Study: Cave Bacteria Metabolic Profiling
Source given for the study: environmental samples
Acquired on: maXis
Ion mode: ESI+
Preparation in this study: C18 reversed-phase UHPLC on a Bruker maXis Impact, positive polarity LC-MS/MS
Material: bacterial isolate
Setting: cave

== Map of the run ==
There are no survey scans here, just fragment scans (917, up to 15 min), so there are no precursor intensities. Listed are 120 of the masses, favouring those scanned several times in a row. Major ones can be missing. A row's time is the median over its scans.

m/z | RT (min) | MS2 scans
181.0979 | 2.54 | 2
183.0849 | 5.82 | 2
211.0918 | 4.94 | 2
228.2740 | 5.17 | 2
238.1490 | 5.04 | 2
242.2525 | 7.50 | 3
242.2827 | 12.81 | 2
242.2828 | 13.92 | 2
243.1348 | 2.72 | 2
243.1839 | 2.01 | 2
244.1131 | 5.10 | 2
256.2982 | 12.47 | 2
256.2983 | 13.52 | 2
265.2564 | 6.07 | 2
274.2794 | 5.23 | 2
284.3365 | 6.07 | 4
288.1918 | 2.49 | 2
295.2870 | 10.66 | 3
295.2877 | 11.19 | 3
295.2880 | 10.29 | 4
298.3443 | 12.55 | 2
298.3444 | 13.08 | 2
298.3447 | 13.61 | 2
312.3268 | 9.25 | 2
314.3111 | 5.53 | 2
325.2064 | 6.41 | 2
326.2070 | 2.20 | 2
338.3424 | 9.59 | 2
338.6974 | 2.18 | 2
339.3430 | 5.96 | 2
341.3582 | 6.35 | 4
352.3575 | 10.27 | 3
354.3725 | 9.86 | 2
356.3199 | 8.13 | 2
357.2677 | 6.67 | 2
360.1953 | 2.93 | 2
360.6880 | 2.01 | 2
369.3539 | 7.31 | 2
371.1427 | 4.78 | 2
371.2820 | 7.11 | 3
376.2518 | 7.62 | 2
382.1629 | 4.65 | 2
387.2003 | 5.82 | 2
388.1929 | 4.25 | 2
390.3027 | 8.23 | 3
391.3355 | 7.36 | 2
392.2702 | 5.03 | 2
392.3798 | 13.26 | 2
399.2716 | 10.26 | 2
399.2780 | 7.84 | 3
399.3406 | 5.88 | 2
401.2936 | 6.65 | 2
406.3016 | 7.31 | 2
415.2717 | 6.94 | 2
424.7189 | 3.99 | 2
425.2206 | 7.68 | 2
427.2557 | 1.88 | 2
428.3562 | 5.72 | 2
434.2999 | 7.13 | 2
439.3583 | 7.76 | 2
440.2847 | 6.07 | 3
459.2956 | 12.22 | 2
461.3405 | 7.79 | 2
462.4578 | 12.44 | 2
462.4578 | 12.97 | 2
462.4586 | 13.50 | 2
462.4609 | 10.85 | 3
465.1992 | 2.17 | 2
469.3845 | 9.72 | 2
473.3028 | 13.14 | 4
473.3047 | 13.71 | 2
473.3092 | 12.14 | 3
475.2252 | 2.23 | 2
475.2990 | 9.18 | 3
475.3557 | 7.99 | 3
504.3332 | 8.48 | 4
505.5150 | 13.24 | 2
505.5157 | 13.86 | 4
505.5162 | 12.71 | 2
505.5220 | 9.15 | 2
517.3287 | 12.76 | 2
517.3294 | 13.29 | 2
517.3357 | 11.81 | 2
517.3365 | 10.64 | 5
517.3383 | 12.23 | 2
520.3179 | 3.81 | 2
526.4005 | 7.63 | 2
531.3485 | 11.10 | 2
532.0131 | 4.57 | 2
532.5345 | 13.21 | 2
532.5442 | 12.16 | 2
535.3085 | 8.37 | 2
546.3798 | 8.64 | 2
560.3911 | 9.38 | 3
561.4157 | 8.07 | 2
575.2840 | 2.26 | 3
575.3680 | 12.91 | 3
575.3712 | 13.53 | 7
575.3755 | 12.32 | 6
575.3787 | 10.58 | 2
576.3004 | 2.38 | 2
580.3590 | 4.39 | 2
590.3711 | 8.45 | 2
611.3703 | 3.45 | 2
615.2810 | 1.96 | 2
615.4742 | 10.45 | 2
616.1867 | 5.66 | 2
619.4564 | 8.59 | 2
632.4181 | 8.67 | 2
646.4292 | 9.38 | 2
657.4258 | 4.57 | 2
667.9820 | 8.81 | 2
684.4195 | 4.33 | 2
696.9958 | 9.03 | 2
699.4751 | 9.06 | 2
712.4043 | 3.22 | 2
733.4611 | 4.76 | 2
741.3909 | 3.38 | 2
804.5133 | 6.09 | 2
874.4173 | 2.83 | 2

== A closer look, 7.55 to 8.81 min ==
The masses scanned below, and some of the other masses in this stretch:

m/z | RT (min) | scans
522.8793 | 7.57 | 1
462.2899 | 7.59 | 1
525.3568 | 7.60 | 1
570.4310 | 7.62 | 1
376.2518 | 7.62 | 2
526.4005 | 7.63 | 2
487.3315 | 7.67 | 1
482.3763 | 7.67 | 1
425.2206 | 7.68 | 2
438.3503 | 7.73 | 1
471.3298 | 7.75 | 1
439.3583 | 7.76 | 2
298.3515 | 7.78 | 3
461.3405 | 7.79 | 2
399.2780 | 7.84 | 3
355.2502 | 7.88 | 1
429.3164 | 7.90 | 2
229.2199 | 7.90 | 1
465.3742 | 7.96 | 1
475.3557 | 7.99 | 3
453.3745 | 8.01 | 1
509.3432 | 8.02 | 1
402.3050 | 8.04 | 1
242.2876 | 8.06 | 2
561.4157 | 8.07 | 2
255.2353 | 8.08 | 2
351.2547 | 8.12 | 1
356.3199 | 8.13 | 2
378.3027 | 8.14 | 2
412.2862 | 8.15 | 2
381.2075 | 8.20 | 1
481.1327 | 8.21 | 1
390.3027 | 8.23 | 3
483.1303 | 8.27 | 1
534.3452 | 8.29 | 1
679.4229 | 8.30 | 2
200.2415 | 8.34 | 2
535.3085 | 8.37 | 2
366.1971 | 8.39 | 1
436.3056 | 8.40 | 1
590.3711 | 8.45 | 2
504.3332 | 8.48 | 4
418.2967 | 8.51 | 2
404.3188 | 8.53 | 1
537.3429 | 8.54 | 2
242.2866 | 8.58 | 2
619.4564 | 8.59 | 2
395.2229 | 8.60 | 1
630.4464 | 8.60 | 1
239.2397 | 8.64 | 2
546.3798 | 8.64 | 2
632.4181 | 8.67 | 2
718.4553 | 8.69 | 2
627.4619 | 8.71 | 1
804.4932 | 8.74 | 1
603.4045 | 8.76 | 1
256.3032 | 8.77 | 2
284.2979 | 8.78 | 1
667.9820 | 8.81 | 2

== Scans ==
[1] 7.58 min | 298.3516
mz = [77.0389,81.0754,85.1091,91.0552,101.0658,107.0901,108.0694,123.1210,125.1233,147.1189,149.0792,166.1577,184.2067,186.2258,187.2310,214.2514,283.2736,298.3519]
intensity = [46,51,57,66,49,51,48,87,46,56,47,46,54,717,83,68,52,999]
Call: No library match. No confident formula.

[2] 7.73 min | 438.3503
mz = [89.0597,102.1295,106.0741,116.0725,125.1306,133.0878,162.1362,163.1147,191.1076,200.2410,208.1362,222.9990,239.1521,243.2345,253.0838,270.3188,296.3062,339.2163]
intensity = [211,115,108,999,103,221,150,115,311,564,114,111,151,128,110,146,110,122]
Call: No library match. No confident formula. Low-mass fragments fit 116.0725 C5H10NO2+, 102.1295 C6H16N+, 89.0597 C4H9O2+. Commonly read as 89.0597 (polyethylene glycol unit), though other structures fit.

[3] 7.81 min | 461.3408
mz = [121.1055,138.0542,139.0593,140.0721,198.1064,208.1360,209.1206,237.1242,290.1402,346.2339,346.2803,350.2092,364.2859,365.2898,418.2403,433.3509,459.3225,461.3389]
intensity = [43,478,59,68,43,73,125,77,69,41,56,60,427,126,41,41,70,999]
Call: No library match. Formula candidates: C24H49N2O4S+ 0.17.

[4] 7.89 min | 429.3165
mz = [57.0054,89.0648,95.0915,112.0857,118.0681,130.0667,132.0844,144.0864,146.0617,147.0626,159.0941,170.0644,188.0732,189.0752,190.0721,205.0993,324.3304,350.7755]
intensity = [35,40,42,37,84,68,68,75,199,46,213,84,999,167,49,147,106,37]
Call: The ion is C26H41N2O3+. A better scan would help confirm this. Some main peaks are unassigned, so the spectrum may be mixed.

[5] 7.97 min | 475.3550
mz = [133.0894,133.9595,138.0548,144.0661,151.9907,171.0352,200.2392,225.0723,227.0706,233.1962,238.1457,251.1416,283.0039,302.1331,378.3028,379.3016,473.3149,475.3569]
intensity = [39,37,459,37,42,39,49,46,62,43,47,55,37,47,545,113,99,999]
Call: Best ion formula, uncertain: C28H47N2O4+. Another ion of the same compound would help confirm this.
Assigned peaks:
- 138.0548: C7H8NO2+
- 144.0661: C6H10NO3+
- 200.2392: C13H30N+
- 227.0706: C14H11O3+
- 238.1457: C13H20NO3+
- 378.3028: C23H40NO3+
- 379.3016: C27H39O+
- 475.3569: precursor

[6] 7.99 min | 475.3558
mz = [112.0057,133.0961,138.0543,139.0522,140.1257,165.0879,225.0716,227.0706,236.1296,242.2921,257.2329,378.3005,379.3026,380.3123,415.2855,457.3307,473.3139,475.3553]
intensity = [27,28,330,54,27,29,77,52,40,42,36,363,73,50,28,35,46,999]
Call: Best ion formula, uncertain: C28H47N2O4+. Another ion of the same compound would help confirm this.
Assigned peaks:
- 133.0961: C5H13N2O2+
- 138.0543: C7H8NO2+
- 165.0879: C5H13N2O4+
- 227.0706: C14H11O3+
- 236.1296: C13H18NO3+
- 378.3005: C23H40NO3+
- 380.3123: C23H42NO3+
- 415.2855: C26H39O4+
- 475.3553: precursor

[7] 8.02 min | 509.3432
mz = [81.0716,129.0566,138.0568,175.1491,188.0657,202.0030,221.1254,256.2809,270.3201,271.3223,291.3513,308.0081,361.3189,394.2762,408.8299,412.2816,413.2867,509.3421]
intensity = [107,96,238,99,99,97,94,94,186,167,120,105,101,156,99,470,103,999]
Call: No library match. No confident formula. Low-mass fragments fit 81.0716 C6H9+.

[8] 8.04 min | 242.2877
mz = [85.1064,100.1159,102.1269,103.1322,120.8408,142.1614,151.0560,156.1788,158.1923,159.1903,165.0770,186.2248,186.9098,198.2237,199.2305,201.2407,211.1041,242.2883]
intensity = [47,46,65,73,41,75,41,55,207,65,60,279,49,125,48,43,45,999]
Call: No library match. No confident formula. Precursor loses C4H8 to 186.2248. Low-mass fragments fit 158.1923 C10H24N+.

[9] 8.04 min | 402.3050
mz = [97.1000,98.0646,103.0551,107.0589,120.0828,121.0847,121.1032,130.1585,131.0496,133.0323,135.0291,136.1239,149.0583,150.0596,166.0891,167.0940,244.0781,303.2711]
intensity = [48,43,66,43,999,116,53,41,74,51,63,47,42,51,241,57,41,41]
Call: Tentatively the lipid FA 16:1 amide of phenylalanine (C25H39NO3, [M+H]+). A better scan would help confirm this.
Assigned peaks:
- 97.1000: C7H13+
- 103.0551: C8H7+
- 120.0828: C8H10N+
- 121.1032: C9H13+
- 130.1585: C8H20N+
- 131.0496: C9H7O+
- 149.0583: C9H9O2+
- 303.2711: C21H35O+

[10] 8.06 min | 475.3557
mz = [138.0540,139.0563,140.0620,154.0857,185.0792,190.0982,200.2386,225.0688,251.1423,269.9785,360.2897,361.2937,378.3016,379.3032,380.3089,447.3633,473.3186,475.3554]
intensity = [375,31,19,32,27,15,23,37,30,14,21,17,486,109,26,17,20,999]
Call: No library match. Formula candidates: C25H51N2O4S+ 0.12.

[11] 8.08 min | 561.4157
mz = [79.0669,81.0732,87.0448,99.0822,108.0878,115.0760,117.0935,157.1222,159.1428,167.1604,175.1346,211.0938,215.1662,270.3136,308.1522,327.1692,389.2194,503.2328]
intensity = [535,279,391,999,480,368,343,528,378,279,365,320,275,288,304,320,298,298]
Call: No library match. No confident formula. Low-mass fragments fit 99.0822 C6H11O+, 87.0448 C4H7O2+.

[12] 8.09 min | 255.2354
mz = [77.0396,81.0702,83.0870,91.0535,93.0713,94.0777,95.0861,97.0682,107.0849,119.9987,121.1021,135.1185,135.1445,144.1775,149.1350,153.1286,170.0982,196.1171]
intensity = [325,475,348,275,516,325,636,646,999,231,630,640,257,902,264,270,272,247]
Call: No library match. No confident formula. Low-mass fragments fit 95.0861 C7H11+, 83.0870 C6H11+.

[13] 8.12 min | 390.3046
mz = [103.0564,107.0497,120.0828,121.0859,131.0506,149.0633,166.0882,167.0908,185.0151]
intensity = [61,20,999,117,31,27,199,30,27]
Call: The ion is C24H40NO3+. A better scan would help confirm this. Some main peaks are unassigned, so the spectrum may be mixed.

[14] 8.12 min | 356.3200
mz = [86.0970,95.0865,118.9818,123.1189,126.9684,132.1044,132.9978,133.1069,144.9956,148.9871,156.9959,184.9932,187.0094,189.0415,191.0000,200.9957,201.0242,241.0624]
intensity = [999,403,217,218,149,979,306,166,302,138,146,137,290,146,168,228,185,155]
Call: The ion is C21H42NO3+. A better scan would help confirm this. Some main peaks are unassigned, so the spectrum may be mixed.

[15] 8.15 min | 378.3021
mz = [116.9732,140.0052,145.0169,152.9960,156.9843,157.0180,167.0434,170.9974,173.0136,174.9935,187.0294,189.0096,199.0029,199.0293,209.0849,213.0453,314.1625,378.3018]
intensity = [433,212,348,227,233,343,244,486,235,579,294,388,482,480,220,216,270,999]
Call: Best ion formula, uncertain: C21H41NNaO3+. Another ion of the same compound would help confirm this. Some main peaks are unassigned, so the spectrum may be mixed.

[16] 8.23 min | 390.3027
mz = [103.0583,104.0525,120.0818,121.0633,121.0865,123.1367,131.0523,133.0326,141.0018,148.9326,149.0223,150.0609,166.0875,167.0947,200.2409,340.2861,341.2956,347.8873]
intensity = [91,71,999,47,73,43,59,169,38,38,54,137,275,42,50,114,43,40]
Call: Likely Phe-C15:0, CCCCCCCCCCCCCCC(=O)NC(Cc1ccccc1)C(=O)O or a close isomer (C24H39NO3, [M+H]+). Likely class: Carboxylic acids and derivatives.
Possible structures for C24H39NO3 [M+H]+ (probability):
- Phe-C15:0, CCCCCCCCCCCCCCC(=O)NC(Cc1ccccc1)C(=O)O, p=21%
- none of these, p=79%
Assigned peaks:
- 120.0818: C8H10N+
- 121.0633: C8H9O+
- 149.0223: C8H5O3+
- 166.0875: C9H12NO2+
- 340.2861: C20H38NO3+

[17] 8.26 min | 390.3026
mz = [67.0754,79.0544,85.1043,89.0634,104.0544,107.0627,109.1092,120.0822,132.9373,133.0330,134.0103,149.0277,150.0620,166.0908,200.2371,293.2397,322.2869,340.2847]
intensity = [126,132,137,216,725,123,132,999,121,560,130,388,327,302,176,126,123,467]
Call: The ion is C24H40NO3+. A better scan would help confirm this. Some main peaks are unassigned, so the spectrum may be mixed.

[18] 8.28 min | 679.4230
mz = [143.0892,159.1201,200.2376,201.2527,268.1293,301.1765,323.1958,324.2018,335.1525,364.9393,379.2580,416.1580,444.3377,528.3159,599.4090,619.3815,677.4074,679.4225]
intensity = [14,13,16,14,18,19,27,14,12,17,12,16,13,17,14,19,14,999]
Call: Likely formula C39H60O8 ([M+Na]+, ion C39H60NaO8+). Another ion of the same compound would help confirm this.
Assigned peaks:
- 323.1958: C20H28NaO2+
- 335.1525: C18H23O6+
- 379.2580: C24H36NaO2+
- 599.4090: C38H56NaO4+
- 679.4225: precursor

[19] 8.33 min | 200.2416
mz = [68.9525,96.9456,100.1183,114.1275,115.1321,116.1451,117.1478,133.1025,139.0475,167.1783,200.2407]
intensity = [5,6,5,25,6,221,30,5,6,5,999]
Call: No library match. No confident formula.

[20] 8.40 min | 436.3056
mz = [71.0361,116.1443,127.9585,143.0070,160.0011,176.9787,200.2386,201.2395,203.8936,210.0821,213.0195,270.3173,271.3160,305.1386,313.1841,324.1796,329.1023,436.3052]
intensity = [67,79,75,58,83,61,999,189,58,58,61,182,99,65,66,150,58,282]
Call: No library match. No confident formula. Low-mass fragments fit 116.1443 C7H18N+.

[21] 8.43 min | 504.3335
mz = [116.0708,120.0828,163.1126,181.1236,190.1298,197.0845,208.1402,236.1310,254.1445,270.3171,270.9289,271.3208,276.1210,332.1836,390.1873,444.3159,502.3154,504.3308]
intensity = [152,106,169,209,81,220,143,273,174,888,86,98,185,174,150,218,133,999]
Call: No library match. No confident formula. Precursor loses C2H4O2 to 444.3159. Low-mass fragments fit 116.0708 C5H10NO2+.

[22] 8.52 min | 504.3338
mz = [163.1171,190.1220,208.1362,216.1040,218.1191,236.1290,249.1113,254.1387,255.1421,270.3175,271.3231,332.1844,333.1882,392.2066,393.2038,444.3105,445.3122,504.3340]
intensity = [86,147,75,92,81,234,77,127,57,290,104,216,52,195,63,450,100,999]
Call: Likely formula C27H47NO6 ([M+Na]+, ion C27H47NNaO6+). A better scan would help confirm this.
Assigned peaks:
- 216.1040: C13H14NO2+
- 218.1191: C13H16NO2+
- 236.1290: C13H18NO3+
- 270.3175: C18H40N+
- 332.1844: C17H27NNaO4+
- 392.2066: C19H31NNaO6+
- 504.3340: precursor

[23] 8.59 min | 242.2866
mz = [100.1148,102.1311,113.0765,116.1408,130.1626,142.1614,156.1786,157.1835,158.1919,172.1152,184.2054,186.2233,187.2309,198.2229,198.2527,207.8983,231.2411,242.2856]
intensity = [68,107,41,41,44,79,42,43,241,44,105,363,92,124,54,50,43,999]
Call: The ion is C16H36N+. A better scan would help confirm this.

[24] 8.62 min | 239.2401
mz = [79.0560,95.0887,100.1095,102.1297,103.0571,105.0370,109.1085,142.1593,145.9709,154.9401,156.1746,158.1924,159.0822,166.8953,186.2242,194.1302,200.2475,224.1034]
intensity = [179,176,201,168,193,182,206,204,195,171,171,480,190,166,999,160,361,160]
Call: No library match. No confident formula.

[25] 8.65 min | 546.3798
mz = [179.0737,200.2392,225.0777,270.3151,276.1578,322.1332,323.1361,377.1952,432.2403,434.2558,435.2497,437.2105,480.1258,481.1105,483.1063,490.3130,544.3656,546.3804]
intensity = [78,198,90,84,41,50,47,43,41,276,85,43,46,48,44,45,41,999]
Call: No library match. Formula candidates: C32H52NO6+ 0.24.

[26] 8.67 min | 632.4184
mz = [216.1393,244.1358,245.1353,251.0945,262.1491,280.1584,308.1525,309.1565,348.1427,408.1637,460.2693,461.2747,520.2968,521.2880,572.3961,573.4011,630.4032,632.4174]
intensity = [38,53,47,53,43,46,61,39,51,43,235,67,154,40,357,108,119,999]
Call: Best ion formula, uncertain: C34H59NNaO8+. A better scan would help confirm this.
Assigned peaks:
- 216.1393: C14H18NO+
- 244.1358: C15H18NO2+
- 308.1525: C16H22NO5+
- 309.1565: C13H25O8+
- 348.1427: C16H23NNaO6+
- 408.1637: C18H27NNaO8+
- 460.2693: C24H39NNaO6+
- 632.4174: precursor

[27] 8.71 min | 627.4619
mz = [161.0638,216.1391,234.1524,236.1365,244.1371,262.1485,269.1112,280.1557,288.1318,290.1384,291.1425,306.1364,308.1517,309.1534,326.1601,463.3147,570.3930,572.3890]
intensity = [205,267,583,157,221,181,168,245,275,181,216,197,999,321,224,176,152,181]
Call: Best ion formula, uncertain: C34H63N2O8+. Another ion of the same compound would help confirm this.
Assigned peaks:
- 216.1391: C14H18NO+
- 280.1557: C15H22NO4+
- 290.1384: C16H20NO4+
- 291.1425: C13H23O7+
- 308.1517: C16H22NO5+
- 326.1601: C16H24NO6+

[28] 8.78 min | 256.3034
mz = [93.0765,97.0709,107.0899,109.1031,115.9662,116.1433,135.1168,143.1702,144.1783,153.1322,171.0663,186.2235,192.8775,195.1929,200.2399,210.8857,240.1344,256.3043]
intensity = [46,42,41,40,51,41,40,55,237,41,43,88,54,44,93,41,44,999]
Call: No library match. No confident formula. Precursor loses C4H8 to 200.2399.

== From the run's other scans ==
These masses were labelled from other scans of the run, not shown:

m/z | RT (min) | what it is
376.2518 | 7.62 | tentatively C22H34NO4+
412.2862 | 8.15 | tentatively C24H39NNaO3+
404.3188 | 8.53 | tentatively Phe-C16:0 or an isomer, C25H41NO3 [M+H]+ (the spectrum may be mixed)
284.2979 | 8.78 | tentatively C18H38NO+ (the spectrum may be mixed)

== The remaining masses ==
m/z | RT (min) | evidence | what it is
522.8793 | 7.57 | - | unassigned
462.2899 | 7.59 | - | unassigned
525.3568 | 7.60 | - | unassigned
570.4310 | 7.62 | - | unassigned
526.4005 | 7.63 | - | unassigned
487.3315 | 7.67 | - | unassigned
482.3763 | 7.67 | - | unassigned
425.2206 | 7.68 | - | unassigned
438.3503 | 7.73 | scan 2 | unassigned
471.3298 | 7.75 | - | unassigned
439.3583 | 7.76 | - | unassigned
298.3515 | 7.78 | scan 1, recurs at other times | unassigned (perhaps background, or a peak's tail)
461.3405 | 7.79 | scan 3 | unassigned
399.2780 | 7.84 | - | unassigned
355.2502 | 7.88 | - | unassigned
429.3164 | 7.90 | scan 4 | probably C26H41N2O3+ (the spectrum may be mixed)
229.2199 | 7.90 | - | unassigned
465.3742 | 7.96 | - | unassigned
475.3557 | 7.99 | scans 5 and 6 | tentatively C28H47N2O4+
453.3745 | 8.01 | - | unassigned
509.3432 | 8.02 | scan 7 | unassigned
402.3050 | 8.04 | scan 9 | tentatively FA 16:1 amide of phenylalanine, C25H39NO3 [M+H]+
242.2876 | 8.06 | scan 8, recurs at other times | unassigned (perhaps background, or a peak's tail)
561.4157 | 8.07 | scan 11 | unassigned
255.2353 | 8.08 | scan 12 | unassigned
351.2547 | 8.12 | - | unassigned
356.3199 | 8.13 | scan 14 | probably C21H42NO3+ (the spectrum may be mixed)
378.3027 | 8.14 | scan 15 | tentatively C21H41NNaO3+ (the spectrum may be mixed)
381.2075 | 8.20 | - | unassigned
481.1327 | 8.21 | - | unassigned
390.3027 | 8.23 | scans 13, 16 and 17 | likely Phe-C15:0 or an isomer, C24H39NO3 [M+H]+
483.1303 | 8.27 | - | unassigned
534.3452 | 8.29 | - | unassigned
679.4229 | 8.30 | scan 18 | probably C39H60O8 [M+Na]+
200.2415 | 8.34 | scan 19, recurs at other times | unassigned (perhaps background, or a peak's tail)
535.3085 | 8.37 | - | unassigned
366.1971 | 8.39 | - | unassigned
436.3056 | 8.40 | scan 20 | unassigned
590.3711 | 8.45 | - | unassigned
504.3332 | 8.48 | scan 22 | probably C27H47NO6 [M+Na]+
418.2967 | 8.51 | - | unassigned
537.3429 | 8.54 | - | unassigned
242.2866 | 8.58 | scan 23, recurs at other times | probably C16H36N+ (perhaps background, or a peak's tail)
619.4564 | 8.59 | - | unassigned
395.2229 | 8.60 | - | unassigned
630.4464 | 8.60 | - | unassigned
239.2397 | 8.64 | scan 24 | unassigned
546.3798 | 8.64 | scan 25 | unassigned
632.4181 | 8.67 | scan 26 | tentatively C34H59NNaO8+
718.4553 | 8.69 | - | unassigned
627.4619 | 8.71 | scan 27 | tentatively C34H63N2O8+
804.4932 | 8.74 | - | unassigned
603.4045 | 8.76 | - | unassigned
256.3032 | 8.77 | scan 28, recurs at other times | unassigned (perhaps background, or a peak's tail)
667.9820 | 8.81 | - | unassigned